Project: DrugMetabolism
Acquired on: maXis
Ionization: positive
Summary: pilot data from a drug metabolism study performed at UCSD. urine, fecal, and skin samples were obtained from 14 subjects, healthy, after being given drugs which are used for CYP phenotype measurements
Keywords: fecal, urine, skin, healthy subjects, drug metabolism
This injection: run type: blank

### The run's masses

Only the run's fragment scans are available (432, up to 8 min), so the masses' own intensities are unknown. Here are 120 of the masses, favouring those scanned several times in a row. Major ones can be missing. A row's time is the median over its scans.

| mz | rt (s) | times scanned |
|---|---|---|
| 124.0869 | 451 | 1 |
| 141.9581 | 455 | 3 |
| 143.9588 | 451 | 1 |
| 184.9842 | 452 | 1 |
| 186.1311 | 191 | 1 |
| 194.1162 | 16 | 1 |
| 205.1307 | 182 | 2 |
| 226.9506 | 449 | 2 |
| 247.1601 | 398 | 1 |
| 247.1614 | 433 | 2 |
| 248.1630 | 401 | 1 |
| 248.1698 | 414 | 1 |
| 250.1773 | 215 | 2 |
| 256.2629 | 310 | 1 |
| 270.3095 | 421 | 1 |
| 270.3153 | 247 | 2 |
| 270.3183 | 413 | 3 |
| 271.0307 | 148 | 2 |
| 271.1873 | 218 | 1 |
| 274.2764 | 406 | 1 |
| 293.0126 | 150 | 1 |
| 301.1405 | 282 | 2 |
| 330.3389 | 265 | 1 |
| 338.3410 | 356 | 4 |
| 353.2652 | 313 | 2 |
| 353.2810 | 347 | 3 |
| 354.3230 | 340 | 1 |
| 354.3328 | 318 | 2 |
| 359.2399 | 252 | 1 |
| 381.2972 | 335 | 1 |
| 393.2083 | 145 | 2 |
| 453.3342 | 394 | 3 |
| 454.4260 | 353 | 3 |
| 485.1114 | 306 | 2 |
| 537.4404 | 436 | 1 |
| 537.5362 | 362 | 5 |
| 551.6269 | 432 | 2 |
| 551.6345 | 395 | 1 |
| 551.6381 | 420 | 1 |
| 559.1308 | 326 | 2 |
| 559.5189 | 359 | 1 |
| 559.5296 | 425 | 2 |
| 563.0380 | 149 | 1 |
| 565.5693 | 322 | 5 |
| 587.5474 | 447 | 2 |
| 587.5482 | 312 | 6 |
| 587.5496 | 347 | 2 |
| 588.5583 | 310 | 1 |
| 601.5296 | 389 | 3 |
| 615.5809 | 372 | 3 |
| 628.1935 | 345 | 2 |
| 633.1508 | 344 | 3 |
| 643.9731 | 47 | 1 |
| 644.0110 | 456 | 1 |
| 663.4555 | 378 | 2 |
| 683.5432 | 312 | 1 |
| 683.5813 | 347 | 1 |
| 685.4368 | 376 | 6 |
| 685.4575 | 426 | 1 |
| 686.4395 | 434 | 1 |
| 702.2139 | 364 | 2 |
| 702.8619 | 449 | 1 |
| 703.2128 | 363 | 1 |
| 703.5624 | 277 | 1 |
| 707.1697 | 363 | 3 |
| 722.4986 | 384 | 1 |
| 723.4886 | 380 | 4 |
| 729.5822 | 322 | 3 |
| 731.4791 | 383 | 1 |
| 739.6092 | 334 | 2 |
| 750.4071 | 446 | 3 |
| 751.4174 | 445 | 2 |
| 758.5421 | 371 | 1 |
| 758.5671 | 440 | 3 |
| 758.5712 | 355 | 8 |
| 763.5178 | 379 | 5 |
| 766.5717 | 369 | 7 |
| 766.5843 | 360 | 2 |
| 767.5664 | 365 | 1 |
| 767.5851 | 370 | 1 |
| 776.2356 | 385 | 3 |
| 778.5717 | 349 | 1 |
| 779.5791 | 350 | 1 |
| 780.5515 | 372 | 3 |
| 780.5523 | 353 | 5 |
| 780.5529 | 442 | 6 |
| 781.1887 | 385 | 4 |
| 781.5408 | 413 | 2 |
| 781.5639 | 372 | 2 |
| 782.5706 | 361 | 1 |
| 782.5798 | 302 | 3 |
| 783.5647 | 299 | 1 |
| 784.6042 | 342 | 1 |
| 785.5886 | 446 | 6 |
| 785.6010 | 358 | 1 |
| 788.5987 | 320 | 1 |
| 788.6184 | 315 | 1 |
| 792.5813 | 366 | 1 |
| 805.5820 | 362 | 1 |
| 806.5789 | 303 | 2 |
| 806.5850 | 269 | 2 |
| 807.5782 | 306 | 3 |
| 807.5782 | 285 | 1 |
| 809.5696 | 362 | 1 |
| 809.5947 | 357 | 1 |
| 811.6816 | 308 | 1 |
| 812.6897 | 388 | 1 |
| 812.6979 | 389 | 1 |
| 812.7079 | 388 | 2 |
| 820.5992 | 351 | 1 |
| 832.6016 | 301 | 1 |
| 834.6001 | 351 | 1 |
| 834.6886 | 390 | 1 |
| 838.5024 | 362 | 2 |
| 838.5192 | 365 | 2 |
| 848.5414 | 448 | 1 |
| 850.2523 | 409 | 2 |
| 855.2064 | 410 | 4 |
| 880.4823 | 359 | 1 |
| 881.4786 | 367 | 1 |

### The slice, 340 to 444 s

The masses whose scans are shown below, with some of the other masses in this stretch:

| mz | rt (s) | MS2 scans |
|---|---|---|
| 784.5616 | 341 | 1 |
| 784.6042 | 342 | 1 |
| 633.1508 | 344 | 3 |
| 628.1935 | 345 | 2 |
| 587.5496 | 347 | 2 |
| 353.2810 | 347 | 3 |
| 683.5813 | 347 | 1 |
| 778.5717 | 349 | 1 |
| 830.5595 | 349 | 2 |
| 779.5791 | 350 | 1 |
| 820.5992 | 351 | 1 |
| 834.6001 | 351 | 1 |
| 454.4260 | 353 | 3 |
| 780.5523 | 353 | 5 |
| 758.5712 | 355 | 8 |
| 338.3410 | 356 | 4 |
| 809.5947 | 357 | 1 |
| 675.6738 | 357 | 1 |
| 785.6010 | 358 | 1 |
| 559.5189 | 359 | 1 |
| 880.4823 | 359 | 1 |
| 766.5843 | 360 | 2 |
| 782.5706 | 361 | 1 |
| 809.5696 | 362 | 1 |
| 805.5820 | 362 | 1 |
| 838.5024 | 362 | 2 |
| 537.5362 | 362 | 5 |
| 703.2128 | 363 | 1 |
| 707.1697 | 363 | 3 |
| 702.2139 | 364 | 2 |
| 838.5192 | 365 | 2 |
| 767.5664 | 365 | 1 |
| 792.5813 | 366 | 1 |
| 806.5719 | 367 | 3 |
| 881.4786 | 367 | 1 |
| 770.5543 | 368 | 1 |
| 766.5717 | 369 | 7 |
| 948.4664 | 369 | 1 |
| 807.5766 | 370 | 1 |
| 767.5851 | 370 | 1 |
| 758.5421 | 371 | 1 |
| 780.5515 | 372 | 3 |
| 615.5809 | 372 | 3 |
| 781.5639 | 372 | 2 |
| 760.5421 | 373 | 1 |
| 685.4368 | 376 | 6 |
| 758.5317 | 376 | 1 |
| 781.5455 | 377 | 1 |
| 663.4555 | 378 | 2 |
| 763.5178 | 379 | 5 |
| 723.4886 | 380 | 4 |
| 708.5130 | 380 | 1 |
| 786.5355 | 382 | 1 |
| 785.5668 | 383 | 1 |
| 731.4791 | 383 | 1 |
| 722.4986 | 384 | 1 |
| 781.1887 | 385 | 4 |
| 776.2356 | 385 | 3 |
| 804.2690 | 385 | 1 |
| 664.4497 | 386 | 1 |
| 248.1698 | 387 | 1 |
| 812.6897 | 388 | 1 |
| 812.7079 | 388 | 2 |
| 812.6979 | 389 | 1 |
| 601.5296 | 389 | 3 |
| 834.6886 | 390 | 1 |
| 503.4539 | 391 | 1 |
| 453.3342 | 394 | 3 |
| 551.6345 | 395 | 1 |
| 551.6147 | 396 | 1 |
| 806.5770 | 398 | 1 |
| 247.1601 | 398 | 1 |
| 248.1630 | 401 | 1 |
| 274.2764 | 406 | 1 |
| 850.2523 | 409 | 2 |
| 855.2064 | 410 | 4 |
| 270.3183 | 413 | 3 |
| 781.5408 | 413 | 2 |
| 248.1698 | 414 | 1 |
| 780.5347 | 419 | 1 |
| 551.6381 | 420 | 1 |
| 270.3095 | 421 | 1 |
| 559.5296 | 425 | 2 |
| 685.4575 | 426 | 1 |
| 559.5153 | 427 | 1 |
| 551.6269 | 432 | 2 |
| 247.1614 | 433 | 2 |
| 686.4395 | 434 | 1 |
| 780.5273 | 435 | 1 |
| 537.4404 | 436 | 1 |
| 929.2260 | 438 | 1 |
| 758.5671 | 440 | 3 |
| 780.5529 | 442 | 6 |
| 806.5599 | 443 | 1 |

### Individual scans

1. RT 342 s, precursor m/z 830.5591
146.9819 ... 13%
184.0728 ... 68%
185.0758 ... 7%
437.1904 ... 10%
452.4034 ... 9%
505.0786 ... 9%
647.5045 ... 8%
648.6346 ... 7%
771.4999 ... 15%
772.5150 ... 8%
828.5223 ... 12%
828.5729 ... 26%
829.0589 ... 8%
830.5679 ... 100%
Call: Ion formula probably C46H82NNaO8P+. This scan alone may not settle the call. Estimated probability 0.68.
Peak formulas, by exact mass:
- 772.5150 C43H76NNaO7P+ (loss of C3H6O)
- 830.5679 C46H82NNaO8P+ precursor

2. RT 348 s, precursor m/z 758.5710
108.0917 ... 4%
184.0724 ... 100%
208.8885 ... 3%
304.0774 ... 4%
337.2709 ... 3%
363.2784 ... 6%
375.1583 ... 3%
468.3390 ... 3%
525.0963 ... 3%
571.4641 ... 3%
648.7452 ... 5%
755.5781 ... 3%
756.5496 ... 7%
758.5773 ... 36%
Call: [M+H]+ of PC 34:2, C42H80NO8P (rule-based lipid annotation). Sum composition; the individual chains are not resolved.

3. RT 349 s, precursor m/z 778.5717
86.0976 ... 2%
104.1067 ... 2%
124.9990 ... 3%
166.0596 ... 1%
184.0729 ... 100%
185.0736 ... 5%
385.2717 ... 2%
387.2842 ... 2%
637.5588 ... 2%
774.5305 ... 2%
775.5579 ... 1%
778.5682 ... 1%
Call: Ion formula C45H81NO7P+; adduct and structure open. Estimated probability 0.91.

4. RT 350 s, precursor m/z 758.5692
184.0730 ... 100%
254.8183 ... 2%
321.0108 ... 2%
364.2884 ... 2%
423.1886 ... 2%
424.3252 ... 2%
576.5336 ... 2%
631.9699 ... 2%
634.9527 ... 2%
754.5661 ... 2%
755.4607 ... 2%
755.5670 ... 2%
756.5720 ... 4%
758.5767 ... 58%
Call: [M+H]+ of PC 34:2, C42H80NO8P (rule-based lipid annotation).

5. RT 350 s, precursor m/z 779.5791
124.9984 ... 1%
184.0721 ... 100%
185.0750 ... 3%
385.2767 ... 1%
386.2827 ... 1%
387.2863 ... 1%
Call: Ion formula probably C45H81NO7P+.

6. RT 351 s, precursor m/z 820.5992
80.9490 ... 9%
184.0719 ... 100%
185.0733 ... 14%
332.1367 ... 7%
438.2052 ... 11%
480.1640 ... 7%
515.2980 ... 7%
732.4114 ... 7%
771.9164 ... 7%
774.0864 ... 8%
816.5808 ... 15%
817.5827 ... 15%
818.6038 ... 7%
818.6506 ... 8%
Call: Ion formula probably C46H88KNO6P+. This ion alone may not settle the call. Estimated probability 0.87.

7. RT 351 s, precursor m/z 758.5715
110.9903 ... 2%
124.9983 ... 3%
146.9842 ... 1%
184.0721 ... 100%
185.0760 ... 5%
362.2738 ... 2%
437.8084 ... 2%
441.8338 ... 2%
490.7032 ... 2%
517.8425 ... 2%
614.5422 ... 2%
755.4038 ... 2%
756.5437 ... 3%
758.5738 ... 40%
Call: Level 3: PC 34:2 | C42H80NO8P | [M+H]+. Sum composition; the individual chains are not resolved.

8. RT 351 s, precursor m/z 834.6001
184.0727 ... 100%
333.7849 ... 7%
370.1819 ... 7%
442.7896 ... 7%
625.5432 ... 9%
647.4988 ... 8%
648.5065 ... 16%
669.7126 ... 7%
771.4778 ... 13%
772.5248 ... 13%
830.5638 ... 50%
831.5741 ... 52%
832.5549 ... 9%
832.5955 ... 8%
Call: Likely formula C48H84NO8P ([M+H]+, ion C48H85NO8P+). Estimated probability 0.75.
Peak formulas, by exact mass:
- 647.4988 C36H72O7P+
- 648.5065 C39H71NO4P+
- 772.5248 C45H75NO7P+

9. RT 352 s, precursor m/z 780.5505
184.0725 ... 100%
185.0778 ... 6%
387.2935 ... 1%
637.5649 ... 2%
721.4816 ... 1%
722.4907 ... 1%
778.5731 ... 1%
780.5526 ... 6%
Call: Appears at about the same time as scan 2, and together they fit one molecule, C42H80NO8P, as [M+H]+ there and [M+Na]+ here. That would make the ion C42H80NNaO8P+.

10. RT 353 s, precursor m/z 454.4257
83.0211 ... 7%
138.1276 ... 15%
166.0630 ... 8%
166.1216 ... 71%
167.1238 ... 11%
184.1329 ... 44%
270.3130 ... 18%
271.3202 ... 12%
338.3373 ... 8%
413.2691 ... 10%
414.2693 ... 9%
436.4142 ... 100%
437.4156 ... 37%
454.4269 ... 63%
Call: Tentatively 10-(octadecylamino)-10-oxodecanoic acid, CCCCCCCCCCCCCCCCCCNC(=O)CCCCCCCCC(=O)O or a related isomer (C28H55NO3, [M+H]+). Estimated probability 0.62.
Peak formulas, by exact mass:
- 138.1276 C9H16N+
- 166.1216 C10H16NO+
- 184.1329 C10H18NO2+
- 270.3130 C18H40N+
- 338.3373 C22H44NO+
- 436.4142 C28H54NO2+ (loss of H2O)
- 454.4269 C28H56NO3+ precursor

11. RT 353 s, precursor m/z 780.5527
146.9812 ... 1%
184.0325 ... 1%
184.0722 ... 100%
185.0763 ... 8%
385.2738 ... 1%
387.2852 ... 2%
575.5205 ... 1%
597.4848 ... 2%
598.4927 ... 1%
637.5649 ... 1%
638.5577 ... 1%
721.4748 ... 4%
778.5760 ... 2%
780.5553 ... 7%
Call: Elutes with scan 2, and the two masses fit one molecule, C42H80NO8P, as [M+H]+ there and [M+Na]+ here. That would make the ion C42H80NNaO8P+.

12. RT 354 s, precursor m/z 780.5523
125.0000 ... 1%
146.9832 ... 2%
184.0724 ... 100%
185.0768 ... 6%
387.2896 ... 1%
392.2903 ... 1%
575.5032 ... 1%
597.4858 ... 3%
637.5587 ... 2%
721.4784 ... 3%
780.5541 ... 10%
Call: Elutes with scan 2, and the two masses fit one molecule, C42H80NO8P, as [M+H]+ there and [M+Na]+ here. The ion is then C42H80NNaO8P+.

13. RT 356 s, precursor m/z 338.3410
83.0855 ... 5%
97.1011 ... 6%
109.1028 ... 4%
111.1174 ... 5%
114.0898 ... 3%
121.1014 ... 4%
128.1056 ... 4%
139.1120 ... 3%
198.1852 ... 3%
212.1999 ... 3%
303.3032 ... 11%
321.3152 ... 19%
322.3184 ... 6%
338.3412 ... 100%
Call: Lipid FA 22:1 amide (C22H43NO, [M+H]+), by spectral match.
Peak formulas, by exact mass:
- 83.0855 C6H11+
- 97.1011 C7H13+
- 111.1174 C8H15+
- 114.0898 C6H12NO+
- 121.1014 C9H13+
- 128.1056 C7H14NO+
- 139.1120 C9H15O+
- 198.1852 C12H24NO+
- 212.1999 C13H26NO+
- 303.3032 C22H39+ (loss of H2O + NH3)
- 321.3152 C22H41O+ (loss of NH3)
- 338.3412 C22H44NO+ precursor

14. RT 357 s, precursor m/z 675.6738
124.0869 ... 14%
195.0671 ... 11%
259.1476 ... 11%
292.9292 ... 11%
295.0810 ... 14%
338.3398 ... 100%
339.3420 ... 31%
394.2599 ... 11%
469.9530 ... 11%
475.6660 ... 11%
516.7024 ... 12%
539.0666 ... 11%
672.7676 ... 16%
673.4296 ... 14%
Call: Comes out with scan 13, and together they fit one molecule, C22H43NO, as [M+H]+ there and [2M+H]+ here. That would make the ion C44H87N2O2+.

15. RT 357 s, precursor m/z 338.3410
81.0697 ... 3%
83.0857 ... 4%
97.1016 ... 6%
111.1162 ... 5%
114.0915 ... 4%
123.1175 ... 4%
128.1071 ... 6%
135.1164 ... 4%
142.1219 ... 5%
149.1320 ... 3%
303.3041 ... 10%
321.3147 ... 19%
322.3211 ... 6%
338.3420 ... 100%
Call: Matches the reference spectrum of FA 22:1 amide: C22H43NO, ion [M+H]+.
Peak formulas, by exact mass:
- 81.0697 C6H9+
- 83.0857 C6H11+
- 97.1016 C7H13+
- 111.1162 C8H15+
- 114.0915 C6H12NO+
- 123.1175 C9H15+
- 128.1071 C7H14NO+
- 135.1164 C10H15+
- 142.1219 C8H16NO+
- 149.1320 C11H17+
- 303.3041 C22H39+ (loss of H2O + NH3)
- 321.3147 C22H41O+ (loss of NH3)
- 338.3420 C22H44NO+ precursor

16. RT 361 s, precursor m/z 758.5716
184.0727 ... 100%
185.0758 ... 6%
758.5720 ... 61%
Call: Likely formula C42H80NO8P ([M+H]+, ion C42H81NO8P+). Estimated probability 0.94. Class: Glycerophospholipids.

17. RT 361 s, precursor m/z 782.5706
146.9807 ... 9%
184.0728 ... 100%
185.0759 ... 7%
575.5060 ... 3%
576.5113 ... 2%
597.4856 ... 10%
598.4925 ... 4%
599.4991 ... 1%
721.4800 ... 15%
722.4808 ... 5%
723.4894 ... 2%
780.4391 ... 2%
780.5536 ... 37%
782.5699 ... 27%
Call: Ion formula probably C44H81NO8P+. Estimated probability 0.70. Class: Glycerophospholipids.

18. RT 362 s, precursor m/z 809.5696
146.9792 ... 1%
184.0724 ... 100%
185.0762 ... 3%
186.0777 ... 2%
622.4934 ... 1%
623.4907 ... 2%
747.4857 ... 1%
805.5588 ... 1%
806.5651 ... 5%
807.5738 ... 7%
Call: Ion formula probably C43H83N2NaO8P+. This ion alone may not settle the call. Estimated probability 0.70.

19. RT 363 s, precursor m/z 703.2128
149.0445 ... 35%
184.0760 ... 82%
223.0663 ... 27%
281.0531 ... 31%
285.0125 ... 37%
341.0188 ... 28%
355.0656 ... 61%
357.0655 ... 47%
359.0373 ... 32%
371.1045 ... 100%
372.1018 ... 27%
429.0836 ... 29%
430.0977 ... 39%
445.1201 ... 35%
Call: Reads as siloxane background ion. This scan alone may not settle the call. Estimated probability 0.93.

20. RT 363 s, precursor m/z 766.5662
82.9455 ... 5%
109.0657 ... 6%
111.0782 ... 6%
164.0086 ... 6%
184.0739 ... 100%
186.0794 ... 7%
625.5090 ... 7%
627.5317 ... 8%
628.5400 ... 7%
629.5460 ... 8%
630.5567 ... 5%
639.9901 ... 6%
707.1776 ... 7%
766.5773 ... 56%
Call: Ion formula C44H81NO7P+; adduct and structure open. This scan alone may not settle the call. Estimated probability 0.91.
Peak formulas, by exact mass:
- 109.0657 C7H9O+
- 164.0086 C4H7NO4P+
- 627.5317 C41H71O4+
- 628.5400 C37H75NO4P+
- 630.5567 C37H77NO4P+
- 766.5773 C44H81NO7P+ precursor

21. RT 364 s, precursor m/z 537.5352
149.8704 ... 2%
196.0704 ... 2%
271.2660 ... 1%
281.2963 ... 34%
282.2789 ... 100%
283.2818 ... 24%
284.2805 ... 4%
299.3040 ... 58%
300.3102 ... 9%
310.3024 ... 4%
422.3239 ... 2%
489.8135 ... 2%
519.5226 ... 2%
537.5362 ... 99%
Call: Tentatively N-[2-(hexadecanoylamino)ethyl]hexadecanamide, CCCCCCCCCCCCCCCC(=O)NCCNC(=O)CCCCCCCCCCCCCCC or a related isomer (C34H68N2O2, [M+H]+). Estimated probability 0.67.
Peak formulas, by exact mass:
- 281.2963 C18H37N2+
- 282.2789 C18H36NO+
- 299.3040 C18H39N2O+
- 537.5362 C34H69N2O2+ precursor

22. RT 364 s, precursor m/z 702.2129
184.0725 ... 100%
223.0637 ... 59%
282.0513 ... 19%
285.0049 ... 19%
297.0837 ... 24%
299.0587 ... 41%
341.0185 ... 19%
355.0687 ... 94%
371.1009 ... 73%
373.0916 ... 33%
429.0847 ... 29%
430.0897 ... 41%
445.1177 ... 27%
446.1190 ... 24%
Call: Reads as siloxane background ion. This scan alone may not settle the call. Estimated probability 0.93.

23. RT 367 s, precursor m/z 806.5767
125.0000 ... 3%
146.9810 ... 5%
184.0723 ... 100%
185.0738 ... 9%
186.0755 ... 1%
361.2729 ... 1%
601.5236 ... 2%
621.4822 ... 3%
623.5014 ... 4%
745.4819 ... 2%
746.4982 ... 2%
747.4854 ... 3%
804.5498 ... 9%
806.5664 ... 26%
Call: Likely formula C46H80NO8P ([M+H]+, ion C46H81NO8P+). Estimated probability 0.93.

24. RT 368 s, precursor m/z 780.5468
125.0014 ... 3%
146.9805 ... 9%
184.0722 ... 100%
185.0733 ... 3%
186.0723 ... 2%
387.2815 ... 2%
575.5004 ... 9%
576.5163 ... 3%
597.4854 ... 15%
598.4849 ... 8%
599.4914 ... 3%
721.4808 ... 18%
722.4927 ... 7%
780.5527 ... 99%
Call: Ion formula probably C42H80NNaO8P+. Estimated probability 0.62.
Peak formulas, by exact mass:
- 146.9805 C2H5NaO4P+
- 721.4808 C39H71NaO8P+ (loss of C3H9N)
- 780.5527 C42H80NNaO8P+ precursor

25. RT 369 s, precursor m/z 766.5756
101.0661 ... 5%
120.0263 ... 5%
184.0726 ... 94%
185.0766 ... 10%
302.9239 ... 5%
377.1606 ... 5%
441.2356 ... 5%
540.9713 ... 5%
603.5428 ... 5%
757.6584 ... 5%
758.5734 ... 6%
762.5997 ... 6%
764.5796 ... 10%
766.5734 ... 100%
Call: Ion formula C44H81NO7P+; adduct and structure open. Estimated probability 0.98.
Peak formulas, by exact mass:
- 441.2356 C23H38O6P+
- 766.5734 C44H81NO7P+ precursor

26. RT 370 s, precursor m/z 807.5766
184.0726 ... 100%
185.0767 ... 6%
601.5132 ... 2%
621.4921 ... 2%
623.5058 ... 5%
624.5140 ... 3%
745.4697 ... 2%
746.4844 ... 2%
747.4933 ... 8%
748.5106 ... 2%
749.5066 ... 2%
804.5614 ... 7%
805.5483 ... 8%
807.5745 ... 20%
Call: Likely the lipid PC 38:6 (C46H80NO8P, [M+H]+). What was isolated is the M+1 isotope of that ion. Estimated probability 0.74.

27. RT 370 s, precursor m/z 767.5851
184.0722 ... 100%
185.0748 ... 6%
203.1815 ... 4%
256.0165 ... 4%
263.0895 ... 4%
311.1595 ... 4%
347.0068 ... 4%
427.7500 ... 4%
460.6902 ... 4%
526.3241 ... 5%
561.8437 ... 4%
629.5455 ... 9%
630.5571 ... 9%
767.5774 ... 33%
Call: Ion formula probably C44H81NO7P+. What was isolated is the M+1 isotope of that ion. Estimated probability 0.51.

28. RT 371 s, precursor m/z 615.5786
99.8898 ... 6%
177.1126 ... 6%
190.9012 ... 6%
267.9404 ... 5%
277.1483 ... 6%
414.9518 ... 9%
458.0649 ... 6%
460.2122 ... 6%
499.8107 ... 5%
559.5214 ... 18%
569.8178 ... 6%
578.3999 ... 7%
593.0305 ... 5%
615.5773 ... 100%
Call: Ion formula probably C38H76N2NaO2+. This ion alone may not settle the call.

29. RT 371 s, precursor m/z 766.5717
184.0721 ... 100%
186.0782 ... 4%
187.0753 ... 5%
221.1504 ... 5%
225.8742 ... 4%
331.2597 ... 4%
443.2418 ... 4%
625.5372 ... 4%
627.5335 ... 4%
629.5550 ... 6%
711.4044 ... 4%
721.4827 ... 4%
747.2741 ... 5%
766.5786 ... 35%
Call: Level 3: PC O-36:5 | C44H80NO7P | [M+H]+. Sum composition; the individual chains are not resolved.
Peak formulas, by exact mass:
- 187.0753 C12H11O2+
- 221.1504 C14H21O2+
- 627.5335 C41H71O4+
- 766.5786 C44H81NO7P+ precursor

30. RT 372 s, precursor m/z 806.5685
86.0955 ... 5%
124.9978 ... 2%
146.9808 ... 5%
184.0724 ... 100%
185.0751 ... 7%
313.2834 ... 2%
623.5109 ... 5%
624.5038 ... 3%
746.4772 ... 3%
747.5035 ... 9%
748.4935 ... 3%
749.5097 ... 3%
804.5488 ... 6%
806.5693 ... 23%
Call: Likely formula C46H80NO8P ([M+H]+, ion C46H81NO8P+). Estimated probability 0.90.
Peak formulas, by exact mass:
- 86.0955 C5H12N+
- 806.5693 C46H81NO8P+ precursor

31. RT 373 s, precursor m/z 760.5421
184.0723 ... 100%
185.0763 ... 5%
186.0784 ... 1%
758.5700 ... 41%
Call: Ion formula probably C41H77NO9P+.

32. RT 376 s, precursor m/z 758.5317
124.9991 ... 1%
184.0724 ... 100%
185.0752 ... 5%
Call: Ion formula probably C41H77NO9P+.

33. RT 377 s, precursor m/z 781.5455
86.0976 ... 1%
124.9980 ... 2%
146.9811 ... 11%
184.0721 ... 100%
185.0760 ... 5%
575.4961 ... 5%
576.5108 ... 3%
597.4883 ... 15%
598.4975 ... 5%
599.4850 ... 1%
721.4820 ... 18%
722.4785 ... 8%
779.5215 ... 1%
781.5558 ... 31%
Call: Ion formula probably C43H78N2O8P+. This ion alone may not settle the call. Estimated probability 0.50.
Peak formulas, by exact mass:
- 722.4785 C40H69NO8P+ (loss of C3H9N)

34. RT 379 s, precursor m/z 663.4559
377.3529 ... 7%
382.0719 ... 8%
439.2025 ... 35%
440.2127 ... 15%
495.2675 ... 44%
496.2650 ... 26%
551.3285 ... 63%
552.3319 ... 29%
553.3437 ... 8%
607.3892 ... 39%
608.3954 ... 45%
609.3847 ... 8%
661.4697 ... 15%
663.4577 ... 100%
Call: Formula C42H63O4P, ion [M+H]+. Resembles Tris(2,4-di-tert-butylphenyl)phosphate (c1(OP(=O)(Oc2ccc(C(C)(C)C)cc2C(C)(C)C)Oc2ccc(C(C)(C)C)cc2C(C)(C)C)ccc(C(C)(C)C)cc1C(C)(C)C) but not peak for peak; possibly an isomer.
Peak formulas, by exact mass:
- 439.2025 C26H32O4P+
- 495.2675 C30H40O4P+
- 551.3285 C34H48O4P+
- 607.3892 C38H56O4P+ (loss of C4H8)
- 663.4577 C42H64O4P+ precursor

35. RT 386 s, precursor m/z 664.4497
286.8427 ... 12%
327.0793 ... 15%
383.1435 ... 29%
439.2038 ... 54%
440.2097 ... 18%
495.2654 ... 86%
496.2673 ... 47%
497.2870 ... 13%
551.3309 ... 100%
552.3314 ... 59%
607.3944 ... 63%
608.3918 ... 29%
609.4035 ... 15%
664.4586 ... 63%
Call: Ion formula probably C42H64O4P+. What was isolated is the M+1 isotope of that ion. Estimated probability 0.70.

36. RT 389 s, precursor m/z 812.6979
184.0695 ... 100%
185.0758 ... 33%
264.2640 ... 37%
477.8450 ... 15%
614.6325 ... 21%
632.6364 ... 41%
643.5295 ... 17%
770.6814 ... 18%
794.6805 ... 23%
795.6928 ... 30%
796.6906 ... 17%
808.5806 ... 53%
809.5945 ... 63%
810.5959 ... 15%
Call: hexosylceramide; HexCer 18:1;O2/24:0; C48H93NO8; [M+H]+.
Peak formulas, by exact mass:
- 632.6364 C42H82NO2+
- 770.6814 C46H92NO7+ (loss of C2H2O)
- 794.6805 C48H92NO7+ (loss of H2O)

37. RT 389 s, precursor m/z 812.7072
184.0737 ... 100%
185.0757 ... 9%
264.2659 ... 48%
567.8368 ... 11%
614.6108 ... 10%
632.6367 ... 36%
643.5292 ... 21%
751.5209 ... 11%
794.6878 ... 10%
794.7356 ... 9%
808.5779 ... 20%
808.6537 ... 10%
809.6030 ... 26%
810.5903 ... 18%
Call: Mass differences fit H2O to 794.6878, C6H12O6 to 632.6367. No confident formula. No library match.

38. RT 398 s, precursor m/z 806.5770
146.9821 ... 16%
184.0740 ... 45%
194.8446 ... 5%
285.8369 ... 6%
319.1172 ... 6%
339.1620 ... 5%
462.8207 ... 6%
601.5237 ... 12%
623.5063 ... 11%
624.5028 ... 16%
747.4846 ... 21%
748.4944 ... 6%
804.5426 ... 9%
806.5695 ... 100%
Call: Ion formula probably C46H81NO8P+. This scan alone may not settle the call. Estimated probability 0.61.
Peak formulas, by exact mass:
- 146.9821 C4H4O4P+
- 623.5063 C41H67O4+
- 624.5028 C37H71NO4P+
- 747.4846 C43H72O8P+ (loss of C3H9N)
- 748.4944 C42H71NO8P+ (loss of C4H10)
- 806.5695 C46H81NO8P+ precursor

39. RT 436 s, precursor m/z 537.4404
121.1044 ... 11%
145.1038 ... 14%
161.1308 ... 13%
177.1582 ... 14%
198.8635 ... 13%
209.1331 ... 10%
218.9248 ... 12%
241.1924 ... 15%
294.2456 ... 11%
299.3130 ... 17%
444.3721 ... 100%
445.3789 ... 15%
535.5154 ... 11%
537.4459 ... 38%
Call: Candidate ion formulas, none certain: C35H57N2O2+ 0.09. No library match.

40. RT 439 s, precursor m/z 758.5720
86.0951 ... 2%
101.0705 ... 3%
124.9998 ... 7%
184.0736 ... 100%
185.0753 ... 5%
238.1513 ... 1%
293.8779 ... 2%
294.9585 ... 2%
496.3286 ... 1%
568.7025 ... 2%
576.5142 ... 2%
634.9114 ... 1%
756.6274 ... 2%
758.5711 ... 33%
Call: [M+H]+ of PC 34:2, C42H80NO8P (rule-based lipid annotation). Sum composition; the individual chains are not resolved.
Peak formulas, by exact mass:
- 124.9998 C2H6O4P+
- 758.5711 C42H81NO8P+ precursor

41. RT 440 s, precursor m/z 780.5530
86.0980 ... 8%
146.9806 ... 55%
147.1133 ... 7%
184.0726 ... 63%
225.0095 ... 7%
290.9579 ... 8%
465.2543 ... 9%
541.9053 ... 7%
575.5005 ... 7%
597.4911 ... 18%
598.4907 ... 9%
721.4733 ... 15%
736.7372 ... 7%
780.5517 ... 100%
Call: Appears at about the same time as scan 40, and the two masses fit one molecule, C42H80NO8P, as [M+H]+ there and [M+Na]+ here. The ion is then C42H80NNaO8P+.
Peak formulas, by exact mass:
- 146.9806 C2H5NaO4P+
- 721.4733 C39H71NaO8P+ (loss of C3H9N)
- 780.5517 C42H80NNaO8P+ precursor

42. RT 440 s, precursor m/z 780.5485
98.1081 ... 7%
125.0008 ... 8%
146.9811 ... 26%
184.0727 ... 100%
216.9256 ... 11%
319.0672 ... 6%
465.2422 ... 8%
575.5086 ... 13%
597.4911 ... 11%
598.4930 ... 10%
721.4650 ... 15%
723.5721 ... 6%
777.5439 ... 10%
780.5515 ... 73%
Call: Comes out with scan 40, and the two masses fit one molecule, C42H80NO8P, as [M+H]+ there and [M+Na]+ here. The ion is then C42H80NNaO8P+.
Peak formulas, by exact mass:
- 146.9811 C2H5NaO4P+
- 780.5515 C42H80NNaO8P+ precursor

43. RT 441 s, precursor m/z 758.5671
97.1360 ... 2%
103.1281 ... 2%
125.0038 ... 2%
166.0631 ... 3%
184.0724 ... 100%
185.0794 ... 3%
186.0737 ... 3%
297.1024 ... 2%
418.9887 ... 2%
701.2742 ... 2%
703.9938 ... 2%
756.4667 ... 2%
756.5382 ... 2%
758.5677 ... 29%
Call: PC 34:2, C42H80NO8P, [M+H]+; phosphatidylcholine by its class-specific fragments. Sum composition; the individual chains are not resolved.

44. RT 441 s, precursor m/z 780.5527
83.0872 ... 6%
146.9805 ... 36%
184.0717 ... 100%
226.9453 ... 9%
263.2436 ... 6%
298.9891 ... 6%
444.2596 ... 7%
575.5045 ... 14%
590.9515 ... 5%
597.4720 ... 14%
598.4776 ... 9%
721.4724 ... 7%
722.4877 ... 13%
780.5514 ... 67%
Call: Appears at about the same time as scan 40, and together they fit one molecule, C42H80NO8P, as [M+H]+ there and [M+Na]+ here. So this ion is probably C42H80NNaO8P+.
Peak formulas, by exact mass:
- 146.9805 C2H5NaO4P+
- 721.4724 C39H71NaO8P+ (loss of C3H9N)
- 780.5514 C42H80NNaO8P+ precursor

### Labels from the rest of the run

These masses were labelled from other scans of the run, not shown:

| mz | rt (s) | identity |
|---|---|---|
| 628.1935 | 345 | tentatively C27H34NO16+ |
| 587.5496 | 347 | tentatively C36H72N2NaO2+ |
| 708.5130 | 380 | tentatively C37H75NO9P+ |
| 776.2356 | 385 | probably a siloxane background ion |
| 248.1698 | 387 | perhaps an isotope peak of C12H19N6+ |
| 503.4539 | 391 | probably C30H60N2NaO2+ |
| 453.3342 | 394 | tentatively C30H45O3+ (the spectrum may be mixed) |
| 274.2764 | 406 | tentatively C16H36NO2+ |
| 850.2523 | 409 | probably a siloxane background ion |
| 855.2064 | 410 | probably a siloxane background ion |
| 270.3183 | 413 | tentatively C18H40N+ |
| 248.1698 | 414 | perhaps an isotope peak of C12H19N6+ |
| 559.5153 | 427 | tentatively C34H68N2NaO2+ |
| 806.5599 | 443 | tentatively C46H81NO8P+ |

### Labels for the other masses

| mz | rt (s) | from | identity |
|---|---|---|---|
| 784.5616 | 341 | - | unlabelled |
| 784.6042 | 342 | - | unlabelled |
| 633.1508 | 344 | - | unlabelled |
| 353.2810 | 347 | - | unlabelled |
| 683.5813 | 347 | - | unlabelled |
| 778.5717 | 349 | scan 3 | C45H81NO7P+ |
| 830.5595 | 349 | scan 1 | tentatively C46H82NNaO8P+ |
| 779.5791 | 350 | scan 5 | perhaps an isotope peak of C45H81NO7P+ |
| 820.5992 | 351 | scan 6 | tentatively C46H88KNO6P+ |
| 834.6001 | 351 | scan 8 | probably C48H84NO8P [M+H]+ |
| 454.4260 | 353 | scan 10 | tentatively 10-(octadecylamino)-10-oxodecanoic acid or an isomer, C28H55NO3 [M+H]+, usually a lab contaminant |
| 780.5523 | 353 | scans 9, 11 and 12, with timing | probably [M+Na]+ of the molecule that gives 758.5712 (PC 34:2) |
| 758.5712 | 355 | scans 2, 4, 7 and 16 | PC 34:2, C42H80NO8P [M+H]+ |
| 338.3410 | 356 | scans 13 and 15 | putatively FA 22:1 amide, C22H43NO [M+H]+, usually a lab contaminant |
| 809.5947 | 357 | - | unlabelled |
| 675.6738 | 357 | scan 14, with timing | probably [2M+H]+ of the molecule that gives 338.3410 (putatively FA 22:1 amide), usually a lab contaminant |
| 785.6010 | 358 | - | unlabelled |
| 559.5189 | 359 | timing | probably [M+Na]+ of the molecule that gives 537.5362 (tentatively N-[2-(hexadecanoylamino)ethyl]hexadecanamide or an isomer), usually a lab contaminant |
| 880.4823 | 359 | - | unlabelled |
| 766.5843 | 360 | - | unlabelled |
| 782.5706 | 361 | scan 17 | tentatively C44H81NO8P+ |
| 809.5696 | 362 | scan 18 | tentatively C43H83N2NaO8P+ |
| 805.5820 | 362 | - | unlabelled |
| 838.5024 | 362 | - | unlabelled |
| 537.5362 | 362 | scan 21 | tentatively N-[2-(hexadecanoylamino)ethyl]hexadecanamide or an isomer, C34H68N2O2 [M+H]+, usually a lab contaminant |
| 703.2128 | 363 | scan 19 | probably a siloxane background ion |
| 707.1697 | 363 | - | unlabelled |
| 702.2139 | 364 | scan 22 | probably a siloxane background ion |
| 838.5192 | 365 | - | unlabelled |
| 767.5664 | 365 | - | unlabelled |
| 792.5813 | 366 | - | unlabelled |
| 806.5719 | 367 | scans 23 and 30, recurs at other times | probably C46H80NO8P [M+H]+ (perhaps background, or a peak's tail) |
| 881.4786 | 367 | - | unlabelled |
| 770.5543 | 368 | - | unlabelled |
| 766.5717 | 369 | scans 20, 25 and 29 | PC O-36:5, C44H80NO7P [M+H]+ |
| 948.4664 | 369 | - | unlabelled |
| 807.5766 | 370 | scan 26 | perhaps an isotope peak of C46H81NO8P+ |
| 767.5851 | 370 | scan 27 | perhaps an isotope peak of C44H81NO7P+ |
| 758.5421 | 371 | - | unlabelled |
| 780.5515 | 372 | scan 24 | tentatively C42H80NNaO8P+ |
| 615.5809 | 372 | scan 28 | tentatively C38H76N2NaO2+ |
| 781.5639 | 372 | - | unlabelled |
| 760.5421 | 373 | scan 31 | perhaps an isotope peak of C41H77NO9P+ |
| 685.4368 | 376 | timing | probably [M+Na]+ of the molecule that gives 663.4555 (tentatively Tris(2,4-di-tert-butylphenyl)phosphate or an isomer), usually a lab contaminant |
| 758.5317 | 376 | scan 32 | tentatively C41H77NO9P+ |
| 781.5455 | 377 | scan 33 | tentatively C43H78N2O8P+ |
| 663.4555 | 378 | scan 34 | tentatively Tris(2,4-di-tert-butylphenyl)phosphate or an isomer, C42H63O4P [M+H]+, usually a lab contaminant |
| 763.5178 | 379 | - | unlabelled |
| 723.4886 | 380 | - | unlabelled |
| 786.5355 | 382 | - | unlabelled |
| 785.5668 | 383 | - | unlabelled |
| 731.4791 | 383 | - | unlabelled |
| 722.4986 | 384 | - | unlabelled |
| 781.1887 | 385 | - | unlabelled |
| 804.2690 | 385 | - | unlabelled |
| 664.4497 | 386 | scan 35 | perhaps an isotope peak of C42H64O4P+ |
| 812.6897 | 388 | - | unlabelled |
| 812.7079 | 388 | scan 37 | unlabelled |
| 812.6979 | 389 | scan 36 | HexCer 18:1;O2/24:0, C48H93NO8 [M+H]+ |
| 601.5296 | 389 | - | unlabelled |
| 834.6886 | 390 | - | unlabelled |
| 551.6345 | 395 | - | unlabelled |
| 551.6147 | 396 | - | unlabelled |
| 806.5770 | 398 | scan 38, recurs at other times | tentatively C46H81NO8P+ (perhaps background, or a peak's tail) |
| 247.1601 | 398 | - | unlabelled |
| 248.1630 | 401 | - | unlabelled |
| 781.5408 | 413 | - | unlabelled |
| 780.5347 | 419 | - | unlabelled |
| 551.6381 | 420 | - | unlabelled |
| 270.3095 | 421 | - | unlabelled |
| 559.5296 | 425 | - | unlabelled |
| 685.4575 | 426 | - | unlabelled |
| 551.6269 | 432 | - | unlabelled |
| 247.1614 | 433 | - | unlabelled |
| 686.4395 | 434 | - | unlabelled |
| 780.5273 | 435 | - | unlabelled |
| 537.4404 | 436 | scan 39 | unlabelled |
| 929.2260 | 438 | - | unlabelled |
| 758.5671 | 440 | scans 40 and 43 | PC 34:2, C42H80NO8P [M+H]+ |
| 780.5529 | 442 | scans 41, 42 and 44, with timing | probably [M+Na]+ of the molecule that gives 758.5671 (PC 34:2) |

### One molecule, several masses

- At 355 s, 2 masses probably come from one molecule, PC 34:2 (C42H80NO8P): 758.5712 [M+H]+ and 780.5523 [M+Na]+.
- At 356 s, 2 masses probably come from one molecule, putatively FA 22:1 amide (C22H43NO), usually a lab contaminant: 338.3410 [M+H]+ and 675.6738 [2M+H]+.
- At 362 s, 2 masses probably come from one molecule, tentatively N-[2-(hexadecanoylamino)ethyl]hexadecanamide or an isomer (C34H68N2O2), usually a lab contaminant: 537.5362 [M+H]+ and 559.5189 [M+Na]+.
- At 378 s, 2 masses probably come from one molecule, tentatively Tris(2,4-di-tert-butylphenyl)phosphate or an isomer (C42H63O4P), usually a lab contaminant: 663.4555 [M+H]+ and 685.4368 [M+Na]+.
- At 440 s, 2 masses probably come from one molecule, PC 34:2 (C42H80NO8P): 758.5671 [M+H]+ and 780.5529 [M+Na]+.